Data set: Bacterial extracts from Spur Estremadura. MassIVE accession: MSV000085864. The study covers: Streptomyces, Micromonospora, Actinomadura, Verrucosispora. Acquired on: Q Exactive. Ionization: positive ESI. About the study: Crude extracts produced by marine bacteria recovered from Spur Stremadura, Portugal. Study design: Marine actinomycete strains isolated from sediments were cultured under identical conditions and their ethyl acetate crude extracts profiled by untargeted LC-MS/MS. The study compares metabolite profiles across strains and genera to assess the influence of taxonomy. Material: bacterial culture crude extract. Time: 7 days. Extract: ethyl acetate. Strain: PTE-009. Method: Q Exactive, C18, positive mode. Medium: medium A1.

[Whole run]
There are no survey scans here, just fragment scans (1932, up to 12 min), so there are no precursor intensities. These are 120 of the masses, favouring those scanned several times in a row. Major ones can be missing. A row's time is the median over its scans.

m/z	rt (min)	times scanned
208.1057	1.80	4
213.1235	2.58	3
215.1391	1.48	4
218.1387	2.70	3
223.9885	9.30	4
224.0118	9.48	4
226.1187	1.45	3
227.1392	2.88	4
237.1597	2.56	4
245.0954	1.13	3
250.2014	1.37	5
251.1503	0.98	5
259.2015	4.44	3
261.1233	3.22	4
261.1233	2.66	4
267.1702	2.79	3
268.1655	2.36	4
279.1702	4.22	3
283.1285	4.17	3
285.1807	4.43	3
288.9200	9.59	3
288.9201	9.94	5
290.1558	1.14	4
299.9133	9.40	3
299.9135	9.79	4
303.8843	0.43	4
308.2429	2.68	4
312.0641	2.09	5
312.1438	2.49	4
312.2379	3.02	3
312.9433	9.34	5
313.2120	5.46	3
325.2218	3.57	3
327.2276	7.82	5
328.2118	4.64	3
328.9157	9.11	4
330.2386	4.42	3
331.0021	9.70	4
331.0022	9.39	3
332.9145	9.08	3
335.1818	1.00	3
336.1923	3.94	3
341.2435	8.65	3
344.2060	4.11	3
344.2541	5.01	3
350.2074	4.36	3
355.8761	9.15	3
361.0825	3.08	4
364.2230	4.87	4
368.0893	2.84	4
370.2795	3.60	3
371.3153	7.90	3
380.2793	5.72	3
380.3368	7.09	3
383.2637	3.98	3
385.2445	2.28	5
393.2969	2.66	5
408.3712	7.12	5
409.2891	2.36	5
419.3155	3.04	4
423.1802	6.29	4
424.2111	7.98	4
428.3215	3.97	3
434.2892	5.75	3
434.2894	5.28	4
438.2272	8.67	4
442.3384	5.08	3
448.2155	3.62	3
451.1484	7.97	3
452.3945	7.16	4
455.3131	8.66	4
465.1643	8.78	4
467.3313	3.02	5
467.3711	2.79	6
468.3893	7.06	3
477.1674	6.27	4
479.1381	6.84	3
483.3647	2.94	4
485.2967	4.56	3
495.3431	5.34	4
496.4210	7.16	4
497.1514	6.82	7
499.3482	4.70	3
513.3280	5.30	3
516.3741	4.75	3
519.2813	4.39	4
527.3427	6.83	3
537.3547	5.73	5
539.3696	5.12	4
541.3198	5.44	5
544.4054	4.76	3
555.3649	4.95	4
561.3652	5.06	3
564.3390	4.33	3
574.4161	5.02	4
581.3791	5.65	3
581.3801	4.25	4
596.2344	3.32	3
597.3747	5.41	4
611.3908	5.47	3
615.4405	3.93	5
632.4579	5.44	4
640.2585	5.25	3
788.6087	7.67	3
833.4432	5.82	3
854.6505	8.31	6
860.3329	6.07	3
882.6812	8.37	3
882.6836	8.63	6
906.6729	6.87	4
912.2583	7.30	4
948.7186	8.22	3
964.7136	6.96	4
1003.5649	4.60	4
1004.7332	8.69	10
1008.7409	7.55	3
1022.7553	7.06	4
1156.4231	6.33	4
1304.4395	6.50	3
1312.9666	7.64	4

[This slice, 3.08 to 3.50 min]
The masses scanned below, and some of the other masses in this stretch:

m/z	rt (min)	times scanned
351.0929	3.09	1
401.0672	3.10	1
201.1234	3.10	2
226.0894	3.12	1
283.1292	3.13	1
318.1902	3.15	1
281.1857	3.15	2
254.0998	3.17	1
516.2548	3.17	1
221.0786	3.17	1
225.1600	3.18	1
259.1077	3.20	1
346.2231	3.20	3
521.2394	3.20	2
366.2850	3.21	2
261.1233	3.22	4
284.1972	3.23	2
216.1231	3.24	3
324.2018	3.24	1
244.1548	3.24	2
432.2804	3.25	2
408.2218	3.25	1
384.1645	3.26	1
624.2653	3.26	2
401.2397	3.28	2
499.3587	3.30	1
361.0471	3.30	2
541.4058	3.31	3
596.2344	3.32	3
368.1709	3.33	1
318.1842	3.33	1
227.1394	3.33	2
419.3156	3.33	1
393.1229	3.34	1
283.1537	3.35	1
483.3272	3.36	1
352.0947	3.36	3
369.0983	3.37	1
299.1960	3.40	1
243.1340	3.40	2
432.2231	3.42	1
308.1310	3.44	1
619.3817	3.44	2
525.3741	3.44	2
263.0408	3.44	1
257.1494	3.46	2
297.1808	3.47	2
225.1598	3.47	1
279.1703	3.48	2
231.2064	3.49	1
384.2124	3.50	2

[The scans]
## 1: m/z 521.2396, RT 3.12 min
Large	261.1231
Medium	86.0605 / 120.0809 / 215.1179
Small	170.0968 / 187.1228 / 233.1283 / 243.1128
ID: Ion formula C28H33N4O6+; adduct and structure open.
Peak assignments:
261.1231 C14H17N2O3+
233.1283 C13H17N2O2+
215.1179 C13H15N2O+
187.1228 C12H15N2+
120.0809 C8H10N+
86.0605 C4H8NO+

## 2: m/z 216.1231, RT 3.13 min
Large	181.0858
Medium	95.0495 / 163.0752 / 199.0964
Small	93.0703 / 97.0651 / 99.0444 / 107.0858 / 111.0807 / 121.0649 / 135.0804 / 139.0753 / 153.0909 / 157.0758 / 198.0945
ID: Ion formula C10H18NO4+; adduct and structure open.
Peak assignments:
199.0964 C10H15O4+ loss of NH3
181.0858 C10H13O3+ loss of H2O + NH3
163.0752 C10H11O2+ loss of 2 H2O + NH3
153.0909 C9H13O2+ loss of CH5NO2
139.0753 C8H11O2+ loss of C2H7NO2
135.0804 C9H11O+
99.0444 C5H7O2+ loss of C5H11NO2
95.0495 C6H7O+ loss of C4H11NO3

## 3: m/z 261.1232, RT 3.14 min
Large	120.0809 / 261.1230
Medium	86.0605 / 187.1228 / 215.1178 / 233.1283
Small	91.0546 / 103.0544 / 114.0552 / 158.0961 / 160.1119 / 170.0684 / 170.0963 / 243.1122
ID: [M+H]+ of C14H16N2O3. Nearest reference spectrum cyclo(-L-Phe-D-6-Hyp), C1CCN2C(=O)C(Cc3ccccc3)NC(=O)C12O; the fit is partial, so an isomer is as likely.
Peak assignments:
261.1230 C14H17N2O3+ (precursor)
215.1178 C13H15N2O+ loss of CH2O2
187.1228 C12H15N2+ loss of C2H2O3
170.0963 C12H12N+ loss of C2H5NO3
160.1119 C11H14N+ loss of C3H3NO3
120.0809 C8H10N+ loss of C6H7NO3
114.0552 C5H8NO2+ loss of C9H9NO
103.0544 C8H7+ loss of C6H10N2O3
91.0546 C7H7+ loss of C7H10N2O3
86.0605 C4H8NO+ loss of C10H9NO2

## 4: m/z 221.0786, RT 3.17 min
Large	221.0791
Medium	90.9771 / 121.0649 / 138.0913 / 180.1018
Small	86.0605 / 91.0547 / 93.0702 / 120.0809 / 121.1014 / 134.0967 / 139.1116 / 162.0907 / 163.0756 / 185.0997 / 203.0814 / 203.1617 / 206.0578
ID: Ion formula C10H14NaO4+; adduct and structure open. This ion alone may not settle the call.

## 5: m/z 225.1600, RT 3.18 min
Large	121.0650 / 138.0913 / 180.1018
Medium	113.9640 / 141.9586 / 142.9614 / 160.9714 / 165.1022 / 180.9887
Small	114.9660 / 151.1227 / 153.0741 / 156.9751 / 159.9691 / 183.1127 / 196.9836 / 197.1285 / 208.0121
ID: Ion formula C12H21N2O2+; adduct and structure open. Class: Phenols.
Peak assignments:
197.1285 C10H17N2O2+ loss of C2H4
183.1127 C9H15N2O2+ loss of C3H6
180.1018 C10H14NO2+ loss of C2H7N
165.1022 C9H13N2O+ loss of C3H8O
151.1227 C9H15N2+ loss of C3H6O2
138.0913 C8H12NO+ loss of C4H9NO
121.0650 C8H9O+ loss of C4H12N2O
Possible structures for C12H17NO2 [M+NH4]+ (probability):
C4 0 N-Acyl Tyramine, CCCC(=O)NCCc1ccc(O)cc1: 19%
none of these: 81%

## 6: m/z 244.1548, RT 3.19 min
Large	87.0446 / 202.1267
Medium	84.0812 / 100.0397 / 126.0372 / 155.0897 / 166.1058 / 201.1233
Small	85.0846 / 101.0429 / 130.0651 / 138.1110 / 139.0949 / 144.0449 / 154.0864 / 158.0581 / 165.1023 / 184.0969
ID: Best ion formula, uncertain: C12H22NO4+. This scan alone may not settle the call.

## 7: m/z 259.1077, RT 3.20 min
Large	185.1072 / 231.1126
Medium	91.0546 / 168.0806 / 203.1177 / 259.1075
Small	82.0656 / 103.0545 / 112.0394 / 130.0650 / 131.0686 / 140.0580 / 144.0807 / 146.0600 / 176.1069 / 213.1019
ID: Ion C14H15N2O3+, likely [M+H]+ of C14H14N2O3; structure open.
Peak assignments:
259.1075 C14H15N2O3+ (precursor)
231.1126 C13H15N2O2+ loss of CO
213.1019 C13H13N2O+ loss of CH2O2
203.1177 C12H15N2O+ loss of C2O2
185.1072 C12H13N2+ loss of C2H2O3
176.1069 C11H14NO+ loss of C3HNO2
168.0806 C12H10N+ loss of C2H5NO3
91.0546 C7H7+ loss of C7H8N2O3
Possible structures for C14H14N2O3 [M+H]+ (probability):
O=C1NC(=Cc2ccccc2)C(=O)N2CC(O)CC12 (in silico): 19%
O=C1C(=Cc2ccccc2)NC(=O)C2(O)CCCN12: 4%
none of these: 77%

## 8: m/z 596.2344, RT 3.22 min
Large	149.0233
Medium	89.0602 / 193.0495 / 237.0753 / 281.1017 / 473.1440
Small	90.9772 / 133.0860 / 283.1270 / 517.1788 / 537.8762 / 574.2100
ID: Ion C28H38NO13+, likely [M+NH4]+ of C28H34O13; structure open.
Peak assignments:
281.1017 C14H17O6+
237.0753 C12H13O5+
193.0495 C10H9O4+
149.0233 C8H5O3+
133.0860 C6H13O3+
89.0602 C4H9O2+
Possible structures for C28H34O13 [M+NH4]+ (probability):
O=C(OCCOCCO)c1ccccc1C(=O)OCCOCCOC(=O)c1ccccc1C(=O)OCCOCCO: 16%
none of these: 84%

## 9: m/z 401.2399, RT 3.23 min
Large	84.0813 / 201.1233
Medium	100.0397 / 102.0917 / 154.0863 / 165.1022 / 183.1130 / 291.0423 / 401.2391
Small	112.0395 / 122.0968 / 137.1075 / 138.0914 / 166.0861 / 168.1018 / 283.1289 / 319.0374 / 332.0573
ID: Formula C18H32N4O6, ion [M+H]+. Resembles Bisucaberin (O=C1CCC(=O)N(O)CCCCCNC(=O)CCC(=O)N(O)CCCCCN1) but not peak for peak; possibly an isomer.
Peak assignments:
401.2391 C18H33N4O6+ (precursor)
283.1289 C13H19N2O5+ loss of C5H14N2O
201.1233 C9H17N2O3+
183.1130 C9H15N2O2+
168.1018 C9H14NO2+
166.0861 C9H12NO2+
165.1022 C9H13N2O+
154.0863 C8H12NO2+
138.0914 C8H12NO+
137.1075 C8H13N2+
122.0968 C8H12N+
112.0395 C5H6NO2+
102.0917 C5H12NO+
100.0397 C4H6NO2+
84.0813 C5H10N+

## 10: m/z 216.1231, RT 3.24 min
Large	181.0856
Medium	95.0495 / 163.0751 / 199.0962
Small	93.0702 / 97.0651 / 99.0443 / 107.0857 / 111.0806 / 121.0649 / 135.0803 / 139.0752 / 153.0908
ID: Ion formula C10H18NO4+; adduct and structure open.
Peak assignments:
199.0962 C10H15O4+ loss of NH3
181.0856 C10H13O3+ loss of H2O + NH3
163.0751 C10H11O2+ loss of 2 H2O + NH3
153.0908 C9H13O2+ loss of CH5NO2
139.0752 C8H11O2+ loss of C2H7NO2
135.0803 C9H11O+
99.0443 C5H7O2+ loss of C5H11NO2
95.0495 C6H7O+ loss of C4H11NO3

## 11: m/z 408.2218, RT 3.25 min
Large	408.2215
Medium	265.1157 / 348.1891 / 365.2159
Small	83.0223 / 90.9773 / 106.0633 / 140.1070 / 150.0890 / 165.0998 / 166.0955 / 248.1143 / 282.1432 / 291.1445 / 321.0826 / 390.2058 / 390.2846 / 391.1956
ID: Ion C17H31N5NaO5+, likely [M+Na]+ of C17H31N5O5; structure open. This scan alone may not settle the call.
Peak assignments:
408.2215 C17H31N5NaO5+ (precursor)
391.1956 C17H28N4NaO5+ loss of NH3
365.2159 C16H30N4NaO4+ loss of HNCO
348.1891 C16H27N3NaO4+ loss of CH4N2O
265.1157 C11H18N2NaO4+ loss of C6H13N3O
140.1070 C8H14NO+
106.0633 C5H9NNa+

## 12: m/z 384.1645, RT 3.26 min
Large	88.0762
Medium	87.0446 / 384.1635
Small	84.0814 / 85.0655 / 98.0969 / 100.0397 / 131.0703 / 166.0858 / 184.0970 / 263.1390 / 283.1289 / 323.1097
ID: Best ion formula, uncertain: C18H26NO8+. Class: Benzene and substituted derivatives.
Peak assignments:
384.1635 C18H26NO8+ (precursor)
184.0970 C9H14NO3+
88.0762 C4H10NO+
87.0446 C4H7O2+

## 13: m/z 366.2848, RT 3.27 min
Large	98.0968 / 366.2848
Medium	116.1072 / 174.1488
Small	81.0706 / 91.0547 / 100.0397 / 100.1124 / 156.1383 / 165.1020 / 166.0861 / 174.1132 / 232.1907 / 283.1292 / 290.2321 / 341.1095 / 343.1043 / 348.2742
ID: Ion C18H40NO6+, likely [M+H]+ of C18H39NO6; structure open.
Peak assignments:
366.2848 C18H40NO6+ (precursor)
290.2321 C15H32NO4+ loss of C3H8O2
232.1907 C12H26NO3+ loss of C6H14O3
174.1488 C9H20NO2+ loss of C9H20O4
166.0861 C9H12NO2+
156.1383 C9H18NO+
116.1072 C6H14NO+
98.0968 C6H12N+
Possible structures for C18H39NO6 [M+H]+ (probability):
CC(O)COC(C)CN(CC(C)OCC(C)O)CC(C)OCC(C)O (in silico): 16%
CC(CO)OC(C)CN(CC(C)OC(C)CO)CC(C)OC(C)CO: 13%
none of these: 71%

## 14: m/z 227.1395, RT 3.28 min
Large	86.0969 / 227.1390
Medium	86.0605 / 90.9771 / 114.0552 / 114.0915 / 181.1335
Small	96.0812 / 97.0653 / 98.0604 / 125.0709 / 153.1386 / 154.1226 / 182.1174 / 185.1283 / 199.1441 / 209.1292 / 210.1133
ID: Ion C11H19N2O3+, likely [M+H]+ of C11H18N2O3; structure open.
Peak assignments:
227.1390 C11H19N2O3+ (precursor)
209.1292 C11H17N2O2+ loss of H2O
181.1335 C10H17N2O+ loss of CH2O2
154.1226 C9H16NO+ loss of C2H3NO2
114.0915 C6H12NO+ loss of C5H7NO2
114.0552 C5H8NO2+ loss of C6H11NO
86.0969 C5H12N+ loss of C6H7NO3
86.0605 C4H8NO+ loss of C7H11NO2
Possible structures for C11H18N2O3 [M+H]+ (probability):
CC(C)CC1NC(=O)C2C(O)CCN2C1=O: 7%
cyclo(L-Leu-L-4-Hyp), CC(C)CC1NC(=O)C2CC(O)CN2C1=O: 6%
CC(C)CC1N=C(O)C2CCC(O)N2C1=O: 4%
none of these: 83%

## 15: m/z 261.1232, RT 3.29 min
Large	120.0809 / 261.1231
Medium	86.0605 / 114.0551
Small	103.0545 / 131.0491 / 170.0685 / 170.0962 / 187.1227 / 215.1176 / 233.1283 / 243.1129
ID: Ion formula C14H17N2O3+; adduct and structure open.
Peak assignments:
261.1231 C14H17N2O3+ (precursor)
233.1283 C13H17N2O2+ loss of CO
120.0809 C8H10N+ loss of C6H7NO3
114.0551 C5H8NO2+ loss of C9H9NO
86.0605 C4H8NO+ loss of C10H9NO2

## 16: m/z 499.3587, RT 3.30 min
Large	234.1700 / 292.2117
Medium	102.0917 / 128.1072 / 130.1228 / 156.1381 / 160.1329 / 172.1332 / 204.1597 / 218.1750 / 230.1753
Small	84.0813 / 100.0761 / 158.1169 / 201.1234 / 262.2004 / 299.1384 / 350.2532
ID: Low-mass fragments fit 84.0813 C5H10N+.

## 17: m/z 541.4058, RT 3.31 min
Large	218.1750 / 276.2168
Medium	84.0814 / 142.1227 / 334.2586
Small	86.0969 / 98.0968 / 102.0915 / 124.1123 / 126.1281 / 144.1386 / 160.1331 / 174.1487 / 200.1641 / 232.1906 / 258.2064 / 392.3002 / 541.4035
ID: Low-mass fragments fit 98.0968 C6H12N+, 84.0814 C5H10N+. Candidate ion formulas, none certain: C30H57N2O4S+ 0.11.

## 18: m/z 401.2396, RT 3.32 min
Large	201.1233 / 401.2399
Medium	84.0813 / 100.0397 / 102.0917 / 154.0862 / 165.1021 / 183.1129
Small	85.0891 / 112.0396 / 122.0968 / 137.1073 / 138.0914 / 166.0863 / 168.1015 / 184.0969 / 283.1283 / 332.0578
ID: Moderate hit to Bisucaberin, O=C1CCC(=O)N(O)CCCCCNC(=O)CCC(=O)N(O)CCCCCN1; C18H32N4O6 as [M+H]+. The formula is firmer than the structure.
Peak assignments:
401.2399 C18H33N4O6+ (precursor)
283.1283 C13H19N2O5+ loss of C5H14N2O
201.1233 C9H17N2O3+
184.0969 C9H14NO3+
183.1129 C9H15N2O2+
168.1015 C9H14NO2+
166.0863 C9H12NO2+
165.1021 C9H13N2O+
154.0862 C8H12NO2+
138.0914 C8H12NO+
137.1073 C8H13N2+
122.0968 C8H12N+
112.0396 C5H6NO2+
102.0917 C5H12NO+
100.0397 C4H6NO2+
84.0813 C5H10N+

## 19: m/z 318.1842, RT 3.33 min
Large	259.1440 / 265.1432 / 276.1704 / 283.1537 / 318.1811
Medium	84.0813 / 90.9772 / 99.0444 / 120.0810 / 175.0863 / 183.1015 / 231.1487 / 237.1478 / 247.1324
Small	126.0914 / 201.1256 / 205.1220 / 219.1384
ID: Ion C17H24N3O3+, likely [M+H]+ of C17H23N3O3; structure open. This scan alone may not settle the call.
Peak assignments:
318.1811 C17H24N3O3+ (precursor)
276.1704 C15H22N3O2+ loss of C2H2O
259.1440 C15H19N2O2+ loss of C2H5NO
247.1324 C15H19O3+ loss of C2H5N3
237.1478 C14H21O3+ loss of C3H3N3
231.1487 C14H19N2O+ loss of C3H5NO2
219.1384 C14H19O2+ loss of C3H5N3O
205.1220 C13H17O2+ loss of C4H7N3O
183.1015 C10H15O3+ loss of C7H9N3
175.0863 C10H11N2O+ loss of C7H13NO2
126.0914 C7H12NO+ loss of C10H12N2O2
120.0810 C8H10N+ loss of C9H14N2O3
99.0444 C5H7O2+
84.0813 C5H10N+
Possible structures for C17H23N3O3 [M+H]+ (probability):
CC(=O)NCCCCC1NC(=O)C(Cc2ccccc2)NC1=O (in silico): 13%
none of these: 87%

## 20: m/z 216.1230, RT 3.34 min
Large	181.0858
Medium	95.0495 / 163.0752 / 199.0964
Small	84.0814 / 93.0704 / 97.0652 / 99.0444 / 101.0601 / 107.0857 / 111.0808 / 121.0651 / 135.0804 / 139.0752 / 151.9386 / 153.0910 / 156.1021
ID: Ion formula C10H18NO4+; adduct and structure open.
Peak assignments:
199.0964 C10H15O4+ loss of NH3
181.0858 C10H13O3+ loss of H2O + NH3
163.0752 C10H11O2+ loss of 2 H2O + NH3
156.1021 C8H14NO2+ loss of C2H4O2
153.0910 C9H13O2+ loss of CH5NO2
139.0752 C8H11O2+ loss of C2H7NO2
135.0804 C9H11O+
99.0444 C5H7O2+ loss of C5H11NO2
95.0495 C6H7O+ loss of C4H11NO3

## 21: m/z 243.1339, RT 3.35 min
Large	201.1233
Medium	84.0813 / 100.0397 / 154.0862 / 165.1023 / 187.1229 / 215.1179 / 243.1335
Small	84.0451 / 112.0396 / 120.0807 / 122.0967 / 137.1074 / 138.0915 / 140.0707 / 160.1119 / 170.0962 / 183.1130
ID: C11H18N2O4, seen as [M+H]+. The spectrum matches UNII-73HDP58ZFK, C(CCCCN1C(=O)CCC1=O)N(O)C(C)=O (MSI level 2). Alternative with the same formula: CC(=O)N(O)CCCCCn1c(O)ccc1O.
Peak assignments:
243.1335 C11H19N2O4+ (precursor)
201.1233 C9H17N2O3+ loss of C2H2O
183.1130 C9H15N2O2+ loss of C2H4O2
165.1023 C9H13N2O+ loss of C2H6O3
154.0862 C8H12NO2+ loss of C3H7NO2
140.0707 C7H10NO2+ loss of C4H9NO2
138.0915 C8H12NO+ loss of C3H7NO3
137.1074 C8H13N2+ loss of C3H6O4
122.0967 C8H12N+ loss of C3H7NO4
112.0396 C5H6NO2+ loss of C6H13NO2
100.0397 C4H6NO2+ loss of C7H13NO2
84.0813 C5H10N+ loss of C6H9NO4

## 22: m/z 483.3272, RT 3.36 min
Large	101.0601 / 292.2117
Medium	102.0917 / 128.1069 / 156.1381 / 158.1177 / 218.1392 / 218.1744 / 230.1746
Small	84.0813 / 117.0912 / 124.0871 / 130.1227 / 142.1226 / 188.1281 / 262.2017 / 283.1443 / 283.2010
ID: Low-mass fragments fit 84.0813 C5H10N+. Candidate ion formulas, none certain: C26H47N2O4S+ 0.18.

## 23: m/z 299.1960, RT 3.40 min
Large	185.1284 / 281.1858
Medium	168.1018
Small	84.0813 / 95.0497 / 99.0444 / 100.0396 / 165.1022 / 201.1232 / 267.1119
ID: Level 4: C15H26N2O4 | [M+H]+.
Peak assignments:
281.1858 C15H25N2O3+ loss of H2O
201.1232 C9H17N2O3+ loss of C6H10O
185.1284 C9H17N2O2+ loss of C6H10O2
168.1018 C9H14NO2+ loss of C6H13NO2
100.0396 C4H6NO2+ loss of C11H21NO2
99.0444 C5H7O2+

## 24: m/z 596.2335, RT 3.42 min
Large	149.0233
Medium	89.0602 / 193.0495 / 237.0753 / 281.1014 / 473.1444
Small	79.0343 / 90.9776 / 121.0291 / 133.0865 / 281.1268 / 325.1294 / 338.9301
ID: Ion C28H38NO13+, likely [M+NH4]+ of C28H34O13; structure open.
Peak assignments:
281.1014 C14H17O6+
237.0753 C12H13O5+
193.0495 C10H9O4+
149.0233 C8H5O3+
133.0865 C6H13O3+
89.0602 C4H9O2+
Possible structures for C28H34O13 [M+NH4]+ (probability):
O=C(OCCOCCO)c1ccccc1C(=O)OCCOCCOC(=O)c1ccccc1C(=O)OCCOCCO: 16%
none of these: 84%

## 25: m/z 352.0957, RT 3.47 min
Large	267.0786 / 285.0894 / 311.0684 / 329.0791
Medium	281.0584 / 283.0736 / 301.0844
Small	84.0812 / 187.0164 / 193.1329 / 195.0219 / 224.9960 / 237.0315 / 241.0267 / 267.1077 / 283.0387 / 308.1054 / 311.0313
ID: Probably not a sample metabolite as such: iron adduct ion, FeC14H22N3O4+.

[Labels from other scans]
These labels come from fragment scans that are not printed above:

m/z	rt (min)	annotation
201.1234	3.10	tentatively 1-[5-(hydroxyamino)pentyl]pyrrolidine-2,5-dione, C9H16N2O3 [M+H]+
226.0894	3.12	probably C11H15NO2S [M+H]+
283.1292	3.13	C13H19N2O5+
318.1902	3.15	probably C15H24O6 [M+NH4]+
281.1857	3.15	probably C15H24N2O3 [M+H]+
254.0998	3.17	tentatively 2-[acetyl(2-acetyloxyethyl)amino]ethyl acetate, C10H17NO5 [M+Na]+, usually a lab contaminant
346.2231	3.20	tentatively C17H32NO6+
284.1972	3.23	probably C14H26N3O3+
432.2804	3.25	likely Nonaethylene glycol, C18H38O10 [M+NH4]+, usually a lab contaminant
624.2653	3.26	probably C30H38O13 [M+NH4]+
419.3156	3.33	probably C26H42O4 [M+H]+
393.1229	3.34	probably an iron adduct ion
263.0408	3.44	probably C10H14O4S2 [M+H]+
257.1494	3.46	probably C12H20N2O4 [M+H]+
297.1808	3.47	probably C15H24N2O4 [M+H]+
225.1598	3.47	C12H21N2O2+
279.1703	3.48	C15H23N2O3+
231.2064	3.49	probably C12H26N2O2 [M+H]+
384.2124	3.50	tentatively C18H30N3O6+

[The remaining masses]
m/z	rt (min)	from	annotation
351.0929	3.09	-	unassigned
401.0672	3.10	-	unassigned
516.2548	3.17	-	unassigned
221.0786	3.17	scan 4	probably C10H14NaO4+
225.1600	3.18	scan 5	C12H21N2O2+
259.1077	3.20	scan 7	probably C14H14N2O3 [M+H]+
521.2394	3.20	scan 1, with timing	probably [2M+H]+ of the molecule that gives 261.1233 (tentatively cyclo(-L-Phe-D-6-Hyp) or an isomer)
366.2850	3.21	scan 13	probably C18H39NO6 [M+H]+
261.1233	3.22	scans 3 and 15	tentatively cyclo(-L-Phe-D-6-Hyp) or an isomer, C14H16N2O3 [M+H]+
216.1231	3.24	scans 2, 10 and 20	C10H18NO4+
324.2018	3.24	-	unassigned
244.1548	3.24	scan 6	tentatively C12H22NO4+
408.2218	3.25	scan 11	probably C17H31N5O5 [M+Na]+
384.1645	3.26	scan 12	tentatively C18H26NO8+
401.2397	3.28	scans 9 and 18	tentatively Bisucaberin or an isomer, C18H32N4O6 [M+H]+
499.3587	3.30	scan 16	unassigned
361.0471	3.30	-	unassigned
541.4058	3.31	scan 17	unassigned
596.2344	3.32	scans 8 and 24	probably C28H34O13 [M+NH4]+
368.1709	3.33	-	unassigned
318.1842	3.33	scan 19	probably C17H23N3O3 [M+H]+
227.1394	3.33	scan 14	probably C11H18N2O3 [M+H]+
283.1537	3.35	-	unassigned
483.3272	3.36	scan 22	unassigned
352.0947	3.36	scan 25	probably an iron adduct ion
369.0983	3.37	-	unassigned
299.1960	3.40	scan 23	probably C15H26N2O4 [M+H]+
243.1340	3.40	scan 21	putatively UNII-73HDP58ZFK or an isomer, C11H18N2O4 [M+H]+
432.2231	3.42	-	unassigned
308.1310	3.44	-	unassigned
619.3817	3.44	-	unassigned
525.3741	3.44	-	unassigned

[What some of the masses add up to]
- At 3.22 min, 2 masses probably come from one molecule, tentatively cyclo(-L-Phe-D-6-Hyp) or an isomer (C14H16N2O3): 261.1233 [M+H]+ and 521.2394 [2M+H]+.